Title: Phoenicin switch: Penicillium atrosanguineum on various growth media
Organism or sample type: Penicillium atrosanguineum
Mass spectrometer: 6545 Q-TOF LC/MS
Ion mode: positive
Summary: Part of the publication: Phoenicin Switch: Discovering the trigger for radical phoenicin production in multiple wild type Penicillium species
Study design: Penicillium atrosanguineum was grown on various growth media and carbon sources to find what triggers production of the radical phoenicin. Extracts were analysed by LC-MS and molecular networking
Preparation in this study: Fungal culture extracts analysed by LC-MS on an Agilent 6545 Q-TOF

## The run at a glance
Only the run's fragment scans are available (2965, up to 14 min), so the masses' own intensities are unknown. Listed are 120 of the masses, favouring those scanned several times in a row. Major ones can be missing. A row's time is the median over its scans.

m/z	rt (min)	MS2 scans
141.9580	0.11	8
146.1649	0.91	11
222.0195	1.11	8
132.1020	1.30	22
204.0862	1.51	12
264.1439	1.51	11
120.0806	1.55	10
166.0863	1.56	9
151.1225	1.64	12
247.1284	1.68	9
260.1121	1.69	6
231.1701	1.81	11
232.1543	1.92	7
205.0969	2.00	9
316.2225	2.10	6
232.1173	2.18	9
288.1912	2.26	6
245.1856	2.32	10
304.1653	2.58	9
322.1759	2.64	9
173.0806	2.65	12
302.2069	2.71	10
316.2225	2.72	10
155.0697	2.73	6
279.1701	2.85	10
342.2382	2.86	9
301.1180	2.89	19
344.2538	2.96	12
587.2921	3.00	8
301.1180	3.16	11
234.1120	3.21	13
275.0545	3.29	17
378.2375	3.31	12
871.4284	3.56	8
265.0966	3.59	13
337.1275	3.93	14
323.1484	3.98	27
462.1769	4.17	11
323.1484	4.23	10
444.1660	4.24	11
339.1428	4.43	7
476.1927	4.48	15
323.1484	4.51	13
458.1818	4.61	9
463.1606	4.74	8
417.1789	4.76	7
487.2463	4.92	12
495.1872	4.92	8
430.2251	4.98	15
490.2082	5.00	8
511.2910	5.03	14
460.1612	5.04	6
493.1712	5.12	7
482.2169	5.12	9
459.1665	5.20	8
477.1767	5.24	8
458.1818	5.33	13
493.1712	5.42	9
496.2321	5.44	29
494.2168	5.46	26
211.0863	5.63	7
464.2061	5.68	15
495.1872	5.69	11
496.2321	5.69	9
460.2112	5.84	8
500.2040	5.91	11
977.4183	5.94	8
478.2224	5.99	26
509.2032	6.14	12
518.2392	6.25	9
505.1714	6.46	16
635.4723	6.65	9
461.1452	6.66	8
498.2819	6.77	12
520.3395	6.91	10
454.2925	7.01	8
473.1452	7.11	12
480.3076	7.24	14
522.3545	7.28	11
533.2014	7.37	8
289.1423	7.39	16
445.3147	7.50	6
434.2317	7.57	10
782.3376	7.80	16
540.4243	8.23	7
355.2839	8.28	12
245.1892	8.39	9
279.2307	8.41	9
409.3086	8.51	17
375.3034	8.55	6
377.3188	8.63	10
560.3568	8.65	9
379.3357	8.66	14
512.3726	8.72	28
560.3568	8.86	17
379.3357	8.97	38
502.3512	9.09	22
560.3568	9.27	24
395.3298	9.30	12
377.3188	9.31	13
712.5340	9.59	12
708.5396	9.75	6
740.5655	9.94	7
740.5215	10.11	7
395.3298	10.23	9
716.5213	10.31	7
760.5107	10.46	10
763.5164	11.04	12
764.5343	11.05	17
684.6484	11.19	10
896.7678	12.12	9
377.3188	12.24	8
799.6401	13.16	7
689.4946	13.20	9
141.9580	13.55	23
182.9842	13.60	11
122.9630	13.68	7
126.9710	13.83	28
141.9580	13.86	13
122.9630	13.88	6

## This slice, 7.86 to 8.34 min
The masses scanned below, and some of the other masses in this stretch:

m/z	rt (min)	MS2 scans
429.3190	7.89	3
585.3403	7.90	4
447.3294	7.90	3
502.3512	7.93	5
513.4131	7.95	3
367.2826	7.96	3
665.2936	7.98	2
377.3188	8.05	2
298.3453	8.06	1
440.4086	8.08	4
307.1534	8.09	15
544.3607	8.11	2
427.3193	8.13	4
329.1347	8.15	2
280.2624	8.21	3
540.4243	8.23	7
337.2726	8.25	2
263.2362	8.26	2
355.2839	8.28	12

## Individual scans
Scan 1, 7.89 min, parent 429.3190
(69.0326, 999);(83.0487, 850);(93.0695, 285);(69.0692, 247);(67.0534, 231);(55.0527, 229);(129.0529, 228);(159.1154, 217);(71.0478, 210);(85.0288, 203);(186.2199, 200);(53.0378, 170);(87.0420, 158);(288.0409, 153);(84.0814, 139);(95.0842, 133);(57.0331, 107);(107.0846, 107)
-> By mass alone: 107.0846 C8H11+, 93.0695 C7H9+, 85.0288 C4H5O2+, 69.0692 C5H9+, 67.0534 C5H7+, 57.0331 C3H5O+, 53.0378 C4H5+.

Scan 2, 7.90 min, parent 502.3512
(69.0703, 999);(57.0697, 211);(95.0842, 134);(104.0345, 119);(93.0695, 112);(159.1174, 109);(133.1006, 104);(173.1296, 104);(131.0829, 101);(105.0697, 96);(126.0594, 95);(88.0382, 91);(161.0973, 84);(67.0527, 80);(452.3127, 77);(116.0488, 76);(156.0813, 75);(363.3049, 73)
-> Ion formula probably C30H48NO5+. Confidence 0.70.
Peaks:
57.0697: C4H9+
69.0703: C5H9+
88.0382: C3H6NO2+
93.0695: C7H9+
104.0345: C3H6NO3+
105.0697: C8H9+
116.0488: C8H6N+
133.1006: C10H13+
156.0813: C11H10N+
159.1174: C12H15+
363.3049: C27H39+

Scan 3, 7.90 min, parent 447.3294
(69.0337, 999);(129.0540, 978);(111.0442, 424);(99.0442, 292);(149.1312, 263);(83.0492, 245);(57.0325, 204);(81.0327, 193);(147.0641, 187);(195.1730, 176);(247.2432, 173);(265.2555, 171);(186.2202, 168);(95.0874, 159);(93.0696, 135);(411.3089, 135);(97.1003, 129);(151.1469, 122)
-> Likely formula C24H46O7 ([M+H]+, ion C24H47O7+). Confidence 0.95. Likely class: Fatty Acyls.
Peaks:
57.0325: C3H5O+
69.0337: C4H5O+
81.0327: C5H5O+
83.0492: C5H7O+
93.0696: C7H9+
97.1003: C7H13+
99.0442: C5H7O2+
111.0442: C6H7O2+
129.0540: C6H9O3+
147.0641: C6H11O4+
411.3089: C24H43O5+ (loss of 2 H2O)

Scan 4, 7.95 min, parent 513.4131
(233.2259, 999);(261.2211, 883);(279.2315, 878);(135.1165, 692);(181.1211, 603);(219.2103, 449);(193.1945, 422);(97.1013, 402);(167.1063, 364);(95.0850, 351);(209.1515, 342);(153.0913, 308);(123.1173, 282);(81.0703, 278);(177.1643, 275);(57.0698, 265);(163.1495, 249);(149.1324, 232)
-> Ion formula probably C30H57O6+. Confidence 0.70.
Peaks:
57.0698: C4H9+
81.0703: C6H9+
95.0850: C7H11+
97.1013: C7H13+
123.1173: C9H15+
135.1165: C10H15+
149.1324: C11H17+
153.0913: C9H13O2+
167.1063: C10H15O2+
177.1643: C13H21+
181.1211: C11H17O2+
193.1945: C14H25+
219.2103: C16H27+
233.2259: C17H29+
261.2211: C18H29O+
279.2315: C18H31O2+

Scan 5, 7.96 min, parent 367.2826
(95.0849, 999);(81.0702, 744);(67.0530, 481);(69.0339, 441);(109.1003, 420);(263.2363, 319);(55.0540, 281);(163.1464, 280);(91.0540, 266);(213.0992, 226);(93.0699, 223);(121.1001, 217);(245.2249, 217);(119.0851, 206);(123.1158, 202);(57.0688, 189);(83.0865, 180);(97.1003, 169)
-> Likely formula C22H38O4 ([M+H]+, ion C22H39O4+). Confidence 0.77. Likely class: Fatty Acyls.
Peaks:
55.0540: C4H7+
57.0688: C4H9+
69.0339: C4H5O+
81.0702: C6H9+
91.0540: C7H7+
93.0699: C7H9+
95.0849: C7H11+
97.1003: C7H13+
109.1003: C8H13+
119.0851: C9H11+
121.1001: C9H13+
123.1158: C9H15+
245.2249: C18H29+
263.2363: C18H31O+

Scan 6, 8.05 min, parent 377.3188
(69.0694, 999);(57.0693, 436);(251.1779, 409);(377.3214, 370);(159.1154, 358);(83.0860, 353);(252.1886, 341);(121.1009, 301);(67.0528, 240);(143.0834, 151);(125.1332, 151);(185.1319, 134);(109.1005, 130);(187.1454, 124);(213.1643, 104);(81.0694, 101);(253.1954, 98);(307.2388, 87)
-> Likely formula C28H44O2 ([M+H-2H2O]+, ion C28H41+). Confidence 0.80. Likely class: Steroids and steroid derivatives.
Possible structures for C28H44O2 [M+H-2H2O]+ (probability):
5,6-Epoxyergosterol, CC(C)C(C)C=CC(C)C1CCC2C3=CC4OC45CC(O)CCC5(C)C3CCC21C (0.10)
CC(C)C(C)C=CC(C)C1CCC2C3=CCC4(O)CC(O)CCC4(C)C3=CCC21C (in silico) (0.04)
CC(C)C(C)C=CC(C)C1CCC2C3=CC(O)C4=CC(O)CCC4(C)C3CCC21C (in silico) (0.04)
something else (0.82)
Peaks:
57.0693: C4H9+
69.0694: C5H9+
81.0694: C6H9+
83.0860: C6H11+
109.1005: C8H13+
121.1009: C9H13+
125.1332: C9H17+
185.1319: C14H17+
213.1643: C16H21+
251.1779: C19H23+
253.1954: C19H25+
377.3214: C28H41+ precursor

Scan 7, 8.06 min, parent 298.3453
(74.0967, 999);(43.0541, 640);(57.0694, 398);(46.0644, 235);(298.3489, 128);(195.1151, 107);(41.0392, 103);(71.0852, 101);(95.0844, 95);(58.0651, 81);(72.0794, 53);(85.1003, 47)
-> Composition C20H44N+; not identified further. Confidence 1.00. Likely class: Organonitrogen compounds.
Peaks:
41.0392: C3H5+
43.0541: C3H7+
46.0644: C2H8N+
57.0694: C4H9+
58.0651: C3H8N+
71.0852: C5H11+
74.0967: C4H12N+
85.1003: C6H13+
298.3489: C20H44N+ precursor

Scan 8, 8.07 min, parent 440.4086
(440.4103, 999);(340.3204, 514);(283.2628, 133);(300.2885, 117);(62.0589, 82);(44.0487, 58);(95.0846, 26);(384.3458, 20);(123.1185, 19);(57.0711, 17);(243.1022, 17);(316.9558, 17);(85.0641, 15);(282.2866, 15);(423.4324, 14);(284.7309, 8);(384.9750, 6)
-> Likely formula C27H53NO3 ([M+H]+, ion C27H54NO3+). Confidence 0.94.
Possible structures for C27H53NO3 [M+H]+ (probability):
CCCCCCCCCCCCCCCC(=O)OCCN1C(C)(C)CC(O)CC1(C)C (in silico) (0.20)
something else (0.80)
Peaks:
44.0487: C2H6N+
95.0846: C7H11+
283.2628: C18H35O2+
300.2885: C18H38NO2+
340.3204: C21H42NO2+
440.4103: C27H54NO3+ precursor

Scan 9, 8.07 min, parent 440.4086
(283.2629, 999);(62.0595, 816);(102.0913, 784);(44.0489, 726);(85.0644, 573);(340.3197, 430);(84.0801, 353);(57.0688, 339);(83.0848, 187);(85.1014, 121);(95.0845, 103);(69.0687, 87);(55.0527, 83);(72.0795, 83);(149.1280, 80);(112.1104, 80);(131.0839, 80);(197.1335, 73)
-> Likely formula C27H53NO3 ([M+H]+, ion C27H54NO3+). Confidence 0.71.
Peaks:
44.0489: C2H6N+
62.0595: C2H8NO+
83.0848: C6H11+
84.0801: C5H10N+
85.0644: C5H9O+
85.1014: C6H13+
95.0845: C7H11+
102.0913: C5H12NO+
283.2629: C18H35O2+
340.3197: C21H42NO2+

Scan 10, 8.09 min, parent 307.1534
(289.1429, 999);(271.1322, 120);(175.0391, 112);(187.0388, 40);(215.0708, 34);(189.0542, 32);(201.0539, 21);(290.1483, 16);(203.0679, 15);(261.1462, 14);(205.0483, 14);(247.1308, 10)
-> Level 3: related to the [M+H]+ ion of Citrinin, CC1=c2c(C)c(O)c(C(=O)O)c(O)c2=COC1C, with +C4H8 (+56.0626 Da). Formula C17H22O5, [M+H]+. The formula is firmer than the structure.
Peaks:
175.0391: C10H7O3+
189.0542: C11H9O3+
205.0483: C11H9O4+
271.1322: C17H19O3+ (loss of 2 H2O)
289.1429: C17H21O4+ (loss of H2O)

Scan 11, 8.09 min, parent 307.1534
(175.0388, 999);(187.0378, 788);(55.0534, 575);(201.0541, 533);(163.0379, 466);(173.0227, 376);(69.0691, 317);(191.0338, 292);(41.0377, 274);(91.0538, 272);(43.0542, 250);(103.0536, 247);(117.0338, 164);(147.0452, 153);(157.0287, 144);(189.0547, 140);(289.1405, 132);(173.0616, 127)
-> Likely formula C17H22O5 ([M+H]+, ion C17H23O5+). Confidence 0.92.
Possible structures for C17H22O5 [M+H]+ (probability):
CCCCCCCC1CC2=CC(=O)C(C(=O)O)=C(O)C2=CO1 (0.15)
something else (0.85)
Peaks:
41.0377: C3H5+
43.0542: C3H7+
55.0534: C4H7+
69.0691: C5H9+
91.0538: C7H7+
103.0536: C8H7+
117.0338: C8H5O+
163.0379: C9H7O3+
175.0388: C10H7O3+
189.0547: C11H9O3+
191.0338: C10H7O4+

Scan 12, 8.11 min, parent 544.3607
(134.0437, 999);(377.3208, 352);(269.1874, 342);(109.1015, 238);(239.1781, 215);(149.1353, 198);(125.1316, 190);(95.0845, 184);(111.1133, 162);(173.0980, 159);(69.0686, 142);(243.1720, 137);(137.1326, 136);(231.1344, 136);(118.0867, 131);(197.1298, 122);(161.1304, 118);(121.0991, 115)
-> By mass alone: 137.1326 C10H17+, 125.1316 C9H17+, 118.0867 C5H12NO2+, 109.1015 C8H13+.

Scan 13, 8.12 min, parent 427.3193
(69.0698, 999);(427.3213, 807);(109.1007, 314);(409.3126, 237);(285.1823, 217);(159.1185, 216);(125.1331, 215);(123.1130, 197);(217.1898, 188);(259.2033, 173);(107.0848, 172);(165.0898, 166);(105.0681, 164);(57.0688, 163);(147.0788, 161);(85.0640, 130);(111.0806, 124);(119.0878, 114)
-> Composition C28H43O3+; not identified further.

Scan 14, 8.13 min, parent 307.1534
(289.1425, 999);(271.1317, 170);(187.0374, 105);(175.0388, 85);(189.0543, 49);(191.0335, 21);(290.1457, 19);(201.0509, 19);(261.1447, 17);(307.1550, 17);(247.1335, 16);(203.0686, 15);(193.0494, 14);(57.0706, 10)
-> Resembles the [M+H]+ spectrum of Citrinin (CC1=c2c(C)c(O)c(C(=O)O)c(O)c2=COC1C, m/z 251.0914); the precursor differs by +C4H8. Likely C17H22O5, observed as [M+H]+. Treat the relationship as a lead only.
Peaks:
175.0388: C10H7O3+
189.0543: C11H9O3+
247.1335: C15H19O3+ (loss of C2H4O2)
271.1317: C17H19O3+ (loss of 2 H2O)
289.1425: C17H21O4+ (loss of H2O)
307.1550: C17H23O5+ precursor

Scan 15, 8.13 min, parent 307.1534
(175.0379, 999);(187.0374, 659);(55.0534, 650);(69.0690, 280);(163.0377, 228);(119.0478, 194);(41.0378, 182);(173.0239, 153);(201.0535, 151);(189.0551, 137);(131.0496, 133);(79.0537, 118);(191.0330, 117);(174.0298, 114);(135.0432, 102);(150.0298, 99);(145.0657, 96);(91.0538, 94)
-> Likely formula C17H22O5 ([M+H]+, ion C17H23O5+). Confidence 0.92.
Possible structures for C17H22O5 [M+H]+ (probability):
CCCCCCCC1CC2=CC(=O)C(C(=O)O)=C(O)C2=CO1 (0.15)
something else (0.85)
Peaks:
41.0378: C3H5+
55.0534: C4H7+
69.0690: C5H9+
79.0537: C6H7+
91.0538: C7H7+
131.0496: C9H7O+
135.0432: C8H7O2+
175.0379: C10H7O3+
189.0551: C11H9O3+
191.0330: C10H7O4+

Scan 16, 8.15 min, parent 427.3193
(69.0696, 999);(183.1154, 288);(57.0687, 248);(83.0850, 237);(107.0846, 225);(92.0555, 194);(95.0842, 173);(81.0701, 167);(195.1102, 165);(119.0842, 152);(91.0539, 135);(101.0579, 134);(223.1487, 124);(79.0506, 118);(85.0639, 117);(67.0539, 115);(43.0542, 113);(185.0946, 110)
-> Composition C28H43O3+; not identified further. Confidence 0.95.
Peaks:
43.0542: C3H7+
67.0539: C5H7+
69.0696: C5H9+
81.0701: C6H9+
83.0850: C6H11+
85.0639: C5H9O+
91.0539: C7H7+
107.0846: C8H11+
223.1487: C17H19+

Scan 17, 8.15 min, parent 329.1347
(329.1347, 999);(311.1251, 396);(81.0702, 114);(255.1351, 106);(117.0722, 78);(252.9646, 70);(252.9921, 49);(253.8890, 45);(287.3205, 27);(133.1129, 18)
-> Ion formula probably C17H22NaO5+. Confidence 0.74.
Peaks:
81.0702: C6H9+
255.1351: C15H20NaO2+ (loss of C2H2O3)
311.1251: C17H20NaO4+ (loss of H2O)
329.1347: C17H22NaO5+ precursor

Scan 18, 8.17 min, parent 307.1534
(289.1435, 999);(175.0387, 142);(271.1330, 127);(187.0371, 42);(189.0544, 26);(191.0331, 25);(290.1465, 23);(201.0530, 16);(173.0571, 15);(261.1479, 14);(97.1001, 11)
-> Likely formula C17H22O5 ([M+H]+, ion C17H23O5+). Confidence 0.96.
Peaks:
175.0387: C10H7O3+
271.1330: C17H19O3+ (loss of 2 H2O)
289.1435: C17H21O4+ (loss of H2O)

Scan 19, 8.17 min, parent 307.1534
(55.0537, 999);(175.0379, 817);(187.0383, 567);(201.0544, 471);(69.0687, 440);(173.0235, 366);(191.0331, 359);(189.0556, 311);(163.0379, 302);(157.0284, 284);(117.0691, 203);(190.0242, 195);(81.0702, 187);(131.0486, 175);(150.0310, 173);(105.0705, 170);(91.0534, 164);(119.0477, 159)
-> Likely formula C17H22O5 ([M+H]+, ion C17H23O5+). Confidence 0.91.
Possible structures for C17H22O5 [M+H]+ (probability):
CCCCCCCC1CC2=CC(=O)C(C(=O)O)=C(O)C2=CO1 (0.15)
something else (0.85)
Peaks:
55.0537: C4H7+
81.0702: C6H9+
91.0534: C7H7+
105.0705: C8H9+
117.0691: C9H9+
131.0486: C9H7O+
150.0310: C8H6O3+•
163.0379: C9H7O3+
175.0379: C10H7O3+
191.0331: C10H7O4+

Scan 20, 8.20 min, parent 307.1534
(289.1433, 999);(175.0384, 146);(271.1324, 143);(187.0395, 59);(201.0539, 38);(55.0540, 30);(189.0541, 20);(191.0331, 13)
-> Likely formula C17H22O5 ([M+H]+, ion C17H23O5+). Confidence 0.96.
Peaks:
175.0384: C10H7O3+
271.1324: C17H19O3+ (loss of 2 H2O)
289.1433: C17H21O4+ (loss of H2O)

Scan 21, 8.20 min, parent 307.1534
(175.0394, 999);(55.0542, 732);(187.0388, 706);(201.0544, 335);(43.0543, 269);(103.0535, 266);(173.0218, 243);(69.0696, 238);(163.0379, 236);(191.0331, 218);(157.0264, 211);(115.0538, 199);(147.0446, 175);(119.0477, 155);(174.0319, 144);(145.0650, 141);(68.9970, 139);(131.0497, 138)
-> Likely formula C17H22O5 ([M+H]+, ion C17H23O5+). Confidence 0.92.
Possible structures for C17H22O5 [M+H]+ (probability):
CCCCCCCC1CC2=CC(=O)C(C(=O)O)=C(O)C2=CO1 (0.15)
something else (0.85)
Peaks:
43.0543: C3H7+
55.0542: C4H7+
68.9970: C3HO2+
69.0696: C5H9+
103.0535: C8H7+
115.0538: C9H7+
131.0497: C9H7O+
145.0650: C10H9O+
147.0446: C9H7O2+
163.0379: C9H7O3+
174.0319: C10H6O3+•
175.0394: C10H7O3+
191.0331: C10H7O4+

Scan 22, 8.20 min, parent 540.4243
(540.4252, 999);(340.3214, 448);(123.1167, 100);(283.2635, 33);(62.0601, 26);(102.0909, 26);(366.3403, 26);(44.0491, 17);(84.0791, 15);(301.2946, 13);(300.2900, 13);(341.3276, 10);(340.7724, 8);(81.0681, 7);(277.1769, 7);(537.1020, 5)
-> Likely formula C31H57NO6 ([M+H]+, ion C31H58NO6+). Confidence 0.91. Likely class: Fatty Acyls.
Possible structures for C31H57NO6 [M+H]+ (probability):
CCCCCCCCCCCCCCCC(=O)OCCN1C(C)(C)CC(OC(=O)CCC(=O)O)CC1(C)C (in silico) (0.22)
something else (0.78)
Peaks:
62.0601: C2H8NO+
102.0909: C5H12NO+
123.1167: C9H15+
283.2635: C18H35O2+
340.3214: C21H42NO2+
540.4252: C31H58NO6+ precursor

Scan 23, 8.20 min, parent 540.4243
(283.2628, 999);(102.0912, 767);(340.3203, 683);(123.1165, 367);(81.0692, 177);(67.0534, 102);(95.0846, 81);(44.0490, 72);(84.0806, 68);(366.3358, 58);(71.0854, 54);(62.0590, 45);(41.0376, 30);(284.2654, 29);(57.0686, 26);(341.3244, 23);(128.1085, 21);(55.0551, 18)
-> Likely formula C31H57NO6 ([M+H]+, ion C31H58NO6+). Confidence 0.94. Likely class: Fatty Acyls.
Possible structures for C31H57NO6 [M+H]+ (probability):
CCCCCCCCCCCCCCCC(=O)OCCN1C(C)(C)CC(OC(=O)CCC(=O)O)CC1(C)C (in silico) (0.23)
something else (0.77)
Peaks:
44.0490: C2H6N+
62.0590: C2H8NO+
67.0534: C5H7+
71.0854: C5H11+
81.0692: C6H9+
84.0806: C5H10N+
95.0846: C7H11+
102.0912: C5H12NO+
123.1165: C9H15+
283.2628: C18H35O2+
340.3203: C21H42NO2+
366.3358: C23H44NO2+

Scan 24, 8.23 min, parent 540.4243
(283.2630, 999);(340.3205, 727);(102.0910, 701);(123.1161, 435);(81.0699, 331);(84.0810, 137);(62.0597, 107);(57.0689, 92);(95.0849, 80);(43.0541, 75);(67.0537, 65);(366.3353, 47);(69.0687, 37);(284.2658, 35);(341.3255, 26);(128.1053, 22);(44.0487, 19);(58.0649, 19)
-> Likely formula C31H57NO6 ([M+H]+, ion C31H58NO6+). Confidence 0.94. Likely class: Fatty Acyls.
Possible structures for C31H57NO6 [M+H]+ (probability):
CCCCCCCCCCCCCCCC(=O)OCCN1C(C)(C)CC(OC(=O)CCC(=O)O)CC1(C)C (in silico) (0.23)
something else (0.77)
Peaks:
43.0541: C3H7+
57.0689: C4H9+
62.0597: C2H8NO+
67.0537: C5H7+
81.0699: C6H9+
84.0810: C5H10N+
95.0849: C7H11+
102.0910: C5H12NO+
123.1161: C9H15+
283.2630: C18H35O2+
340.3205: C21H42NO2+
366.3353: C23H44NO2+

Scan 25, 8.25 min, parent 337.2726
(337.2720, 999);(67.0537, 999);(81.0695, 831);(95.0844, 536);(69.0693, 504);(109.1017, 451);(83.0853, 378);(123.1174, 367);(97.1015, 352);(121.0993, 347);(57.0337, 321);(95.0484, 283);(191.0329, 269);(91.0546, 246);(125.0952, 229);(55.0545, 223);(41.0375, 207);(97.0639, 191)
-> Composition C21H37O3+; not identified further. Possibly formed in the source. Confidence 1.00.
Peaks:
41.0375: C3H5+
55.0545: C4H7+
57.0337: C3H5O+
67.0537: C5H7+
69.0693: C5H9+
81.0695: C6H9+
83.0853: C6H11+
91.0546: C7H7+
95.0484: C6H7O+
95.0844: C7H11+
97.0639: C6H9O+
97.1015: C7H13+
109.1017: C8H13+
123.1174: C9H15+
125.0952: C8H13O+
337.2720: C21H37O3+ precursor

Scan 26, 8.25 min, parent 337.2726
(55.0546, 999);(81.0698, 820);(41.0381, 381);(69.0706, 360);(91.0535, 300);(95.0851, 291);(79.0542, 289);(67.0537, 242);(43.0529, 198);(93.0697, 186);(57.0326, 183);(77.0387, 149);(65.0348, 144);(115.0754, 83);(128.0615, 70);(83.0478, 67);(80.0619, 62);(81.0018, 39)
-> Composition C21H37O3+; not identified further. Possibly formed in the source. Confidence 1.00.
Peaks:
41.0381: C3H5+
55.0546: C4H7+
57.0326: C3H5O+
67.0537: C5H7+
69.0706: C5H9+
77.0387: C6H5+
79.0542: C6H7+
81.0698: C6H9+
91.0535: C7H7+
93.0697: C7H9+
95.0851: C7H11+
115.0754: C6H11O2+

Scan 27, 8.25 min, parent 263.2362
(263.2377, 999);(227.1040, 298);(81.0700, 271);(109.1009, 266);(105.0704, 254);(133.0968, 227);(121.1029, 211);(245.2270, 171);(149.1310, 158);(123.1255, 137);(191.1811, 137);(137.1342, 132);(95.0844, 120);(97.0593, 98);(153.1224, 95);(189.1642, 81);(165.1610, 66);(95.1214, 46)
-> Composition C18H31O+; not identified further. Possibly formed in the source.

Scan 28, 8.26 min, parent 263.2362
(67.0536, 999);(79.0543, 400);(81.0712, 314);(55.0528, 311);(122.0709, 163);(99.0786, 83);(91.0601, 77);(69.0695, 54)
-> Composition C18H31O+; not identified further. Possibly formed in the source. Confidence 1.00.
Peaks:
67.0536: C5H7+
69.0695: C5H9+
79.0543: C6H7+

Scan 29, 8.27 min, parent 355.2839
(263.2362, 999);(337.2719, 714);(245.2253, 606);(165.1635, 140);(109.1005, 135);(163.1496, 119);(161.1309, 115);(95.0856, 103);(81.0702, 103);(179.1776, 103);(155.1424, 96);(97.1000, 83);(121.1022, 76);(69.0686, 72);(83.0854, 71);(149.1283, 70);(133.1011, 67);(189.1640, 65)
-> MG 18:2, C21H38O4, [M+H]+ (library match). The chain is known only by its carbons and double bonds. Compound class: monoacylglycerol.
Peaks:
81.0702: C6H9+
83.0854: C6H11+
95.0856: C7H11+
109.1005: C8H13+
133.1011: C10H13+
155.1424: C10H19O+
165.1635: C12H21+
189.1640: C14H21+
245.2253: C18H29+
263.2362: C18H31O+ (loss of C3H8O3)
337.2719: C21H37O3+ (loss of H2O)

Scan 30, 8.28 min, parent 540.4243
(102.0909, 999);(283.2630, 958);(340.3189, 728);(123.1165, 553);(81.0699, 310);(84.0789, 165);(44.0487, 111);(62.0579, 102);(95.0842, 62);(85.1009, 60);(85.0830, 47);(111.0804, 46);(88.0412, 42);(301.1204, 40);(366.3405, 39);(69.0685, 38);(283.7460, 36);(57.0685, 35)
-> Likely formula C31H57NO6 ([M+H]+, ion C31H58NO6+). Confidence 0.93. Likely class: Fatty Acyls.
Possible structures for C31H57NO6 [M+H]+ (probability):
CCCCCCCCCCCCCCCC(=O)OCCN1C(C)(C)CC(OC(=O)CCC(=O)O)CC1(C)C (in silico) (0.23)
something else (0.77)
Peaks:
44.0487: C2H6N+
81.0699: C6H9+
85.1009: C6H13+
102.0909: C5H12NO+
111.0804: C7H11O+
123.1165: C9H15+
283.2630: C18H35O2+

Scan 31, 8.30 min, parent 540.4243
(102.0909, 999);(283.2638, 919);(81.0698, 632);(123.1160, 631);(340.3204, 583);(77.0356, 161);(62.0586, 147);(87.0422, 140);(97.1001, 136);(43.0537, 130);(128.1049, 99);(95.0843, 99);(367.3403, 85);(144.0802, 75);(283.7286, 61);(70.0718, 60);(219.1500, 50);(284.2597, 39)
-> Likely formula C31H57NO6 ([M+H]+, ion C31H58NO6+). Confidence 0.92. Likely class: Fatty Acyls.
Possible structures for C31H57NO6 [M+H]+ (probability):
CCCCCCCCCCCCCCCC(=O)OCCN1C(C)(C)CC(OC(=O)CCC(=O)O)CC1(C)C (in silico) (0.23)
something else (0.77)
Peaks:
43.0537: C3H7+
81.0698: C6H9+
97.1001: C7H13+
102.0909: C5H12NO+
123.1160: C9H15+
144.0802: C10H10N+
283.2638: C18H35O2+
340.3204: C21H42NO2+

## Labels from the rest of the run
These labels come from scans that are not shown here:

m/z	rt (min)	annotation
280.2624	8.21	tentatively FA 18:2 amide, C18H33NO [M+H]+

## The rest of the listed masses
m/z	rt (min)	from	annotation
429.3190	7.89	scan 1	not assigned
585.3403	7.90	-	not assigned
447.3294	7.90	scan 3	probably C24H46O7 [M+H]+
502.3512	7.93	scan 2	tentatively C30H48NO5+
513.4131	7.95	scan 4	tentatively C30H57O6+
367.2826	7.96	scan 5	probably C22H38O4 [M+H]+
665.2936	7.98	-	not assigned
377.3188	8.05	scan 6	probably C28H44O2 [M+H-2H2O]+
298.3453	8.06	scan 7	C20H44N+
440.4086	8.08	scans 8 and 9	probably C27H53NO3 [M+H]+
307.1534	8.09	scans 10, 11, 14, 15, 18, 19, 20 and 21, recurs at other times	probably C17H22O5 [M+H]+ (perhaps background, or a peak's tail)
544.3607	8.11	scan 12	not assigned
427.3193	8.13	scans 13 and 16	probably C28H43O3+
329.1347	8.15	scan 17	tentatively C17H22NaO5+
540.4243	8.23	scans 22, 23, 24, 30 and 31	probably C31H57NO6 [M+H]+
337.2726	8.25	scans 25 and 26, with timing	probably [M+H-H2O]+ of the molecule that gives 355.2839 (putatively MG 18:2)
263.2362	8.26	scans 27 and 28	probably C18H31O+
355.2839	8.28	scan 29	putatively MG 18:2, C21H38O4 [M+H]+

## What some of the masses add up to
- At 8.28 min, 2 masses probably come from one molecule, putatively MG 18:2 (C21H38O4): 355.2839 [M+H]+ and 337.2726 [M+H-H2O]+.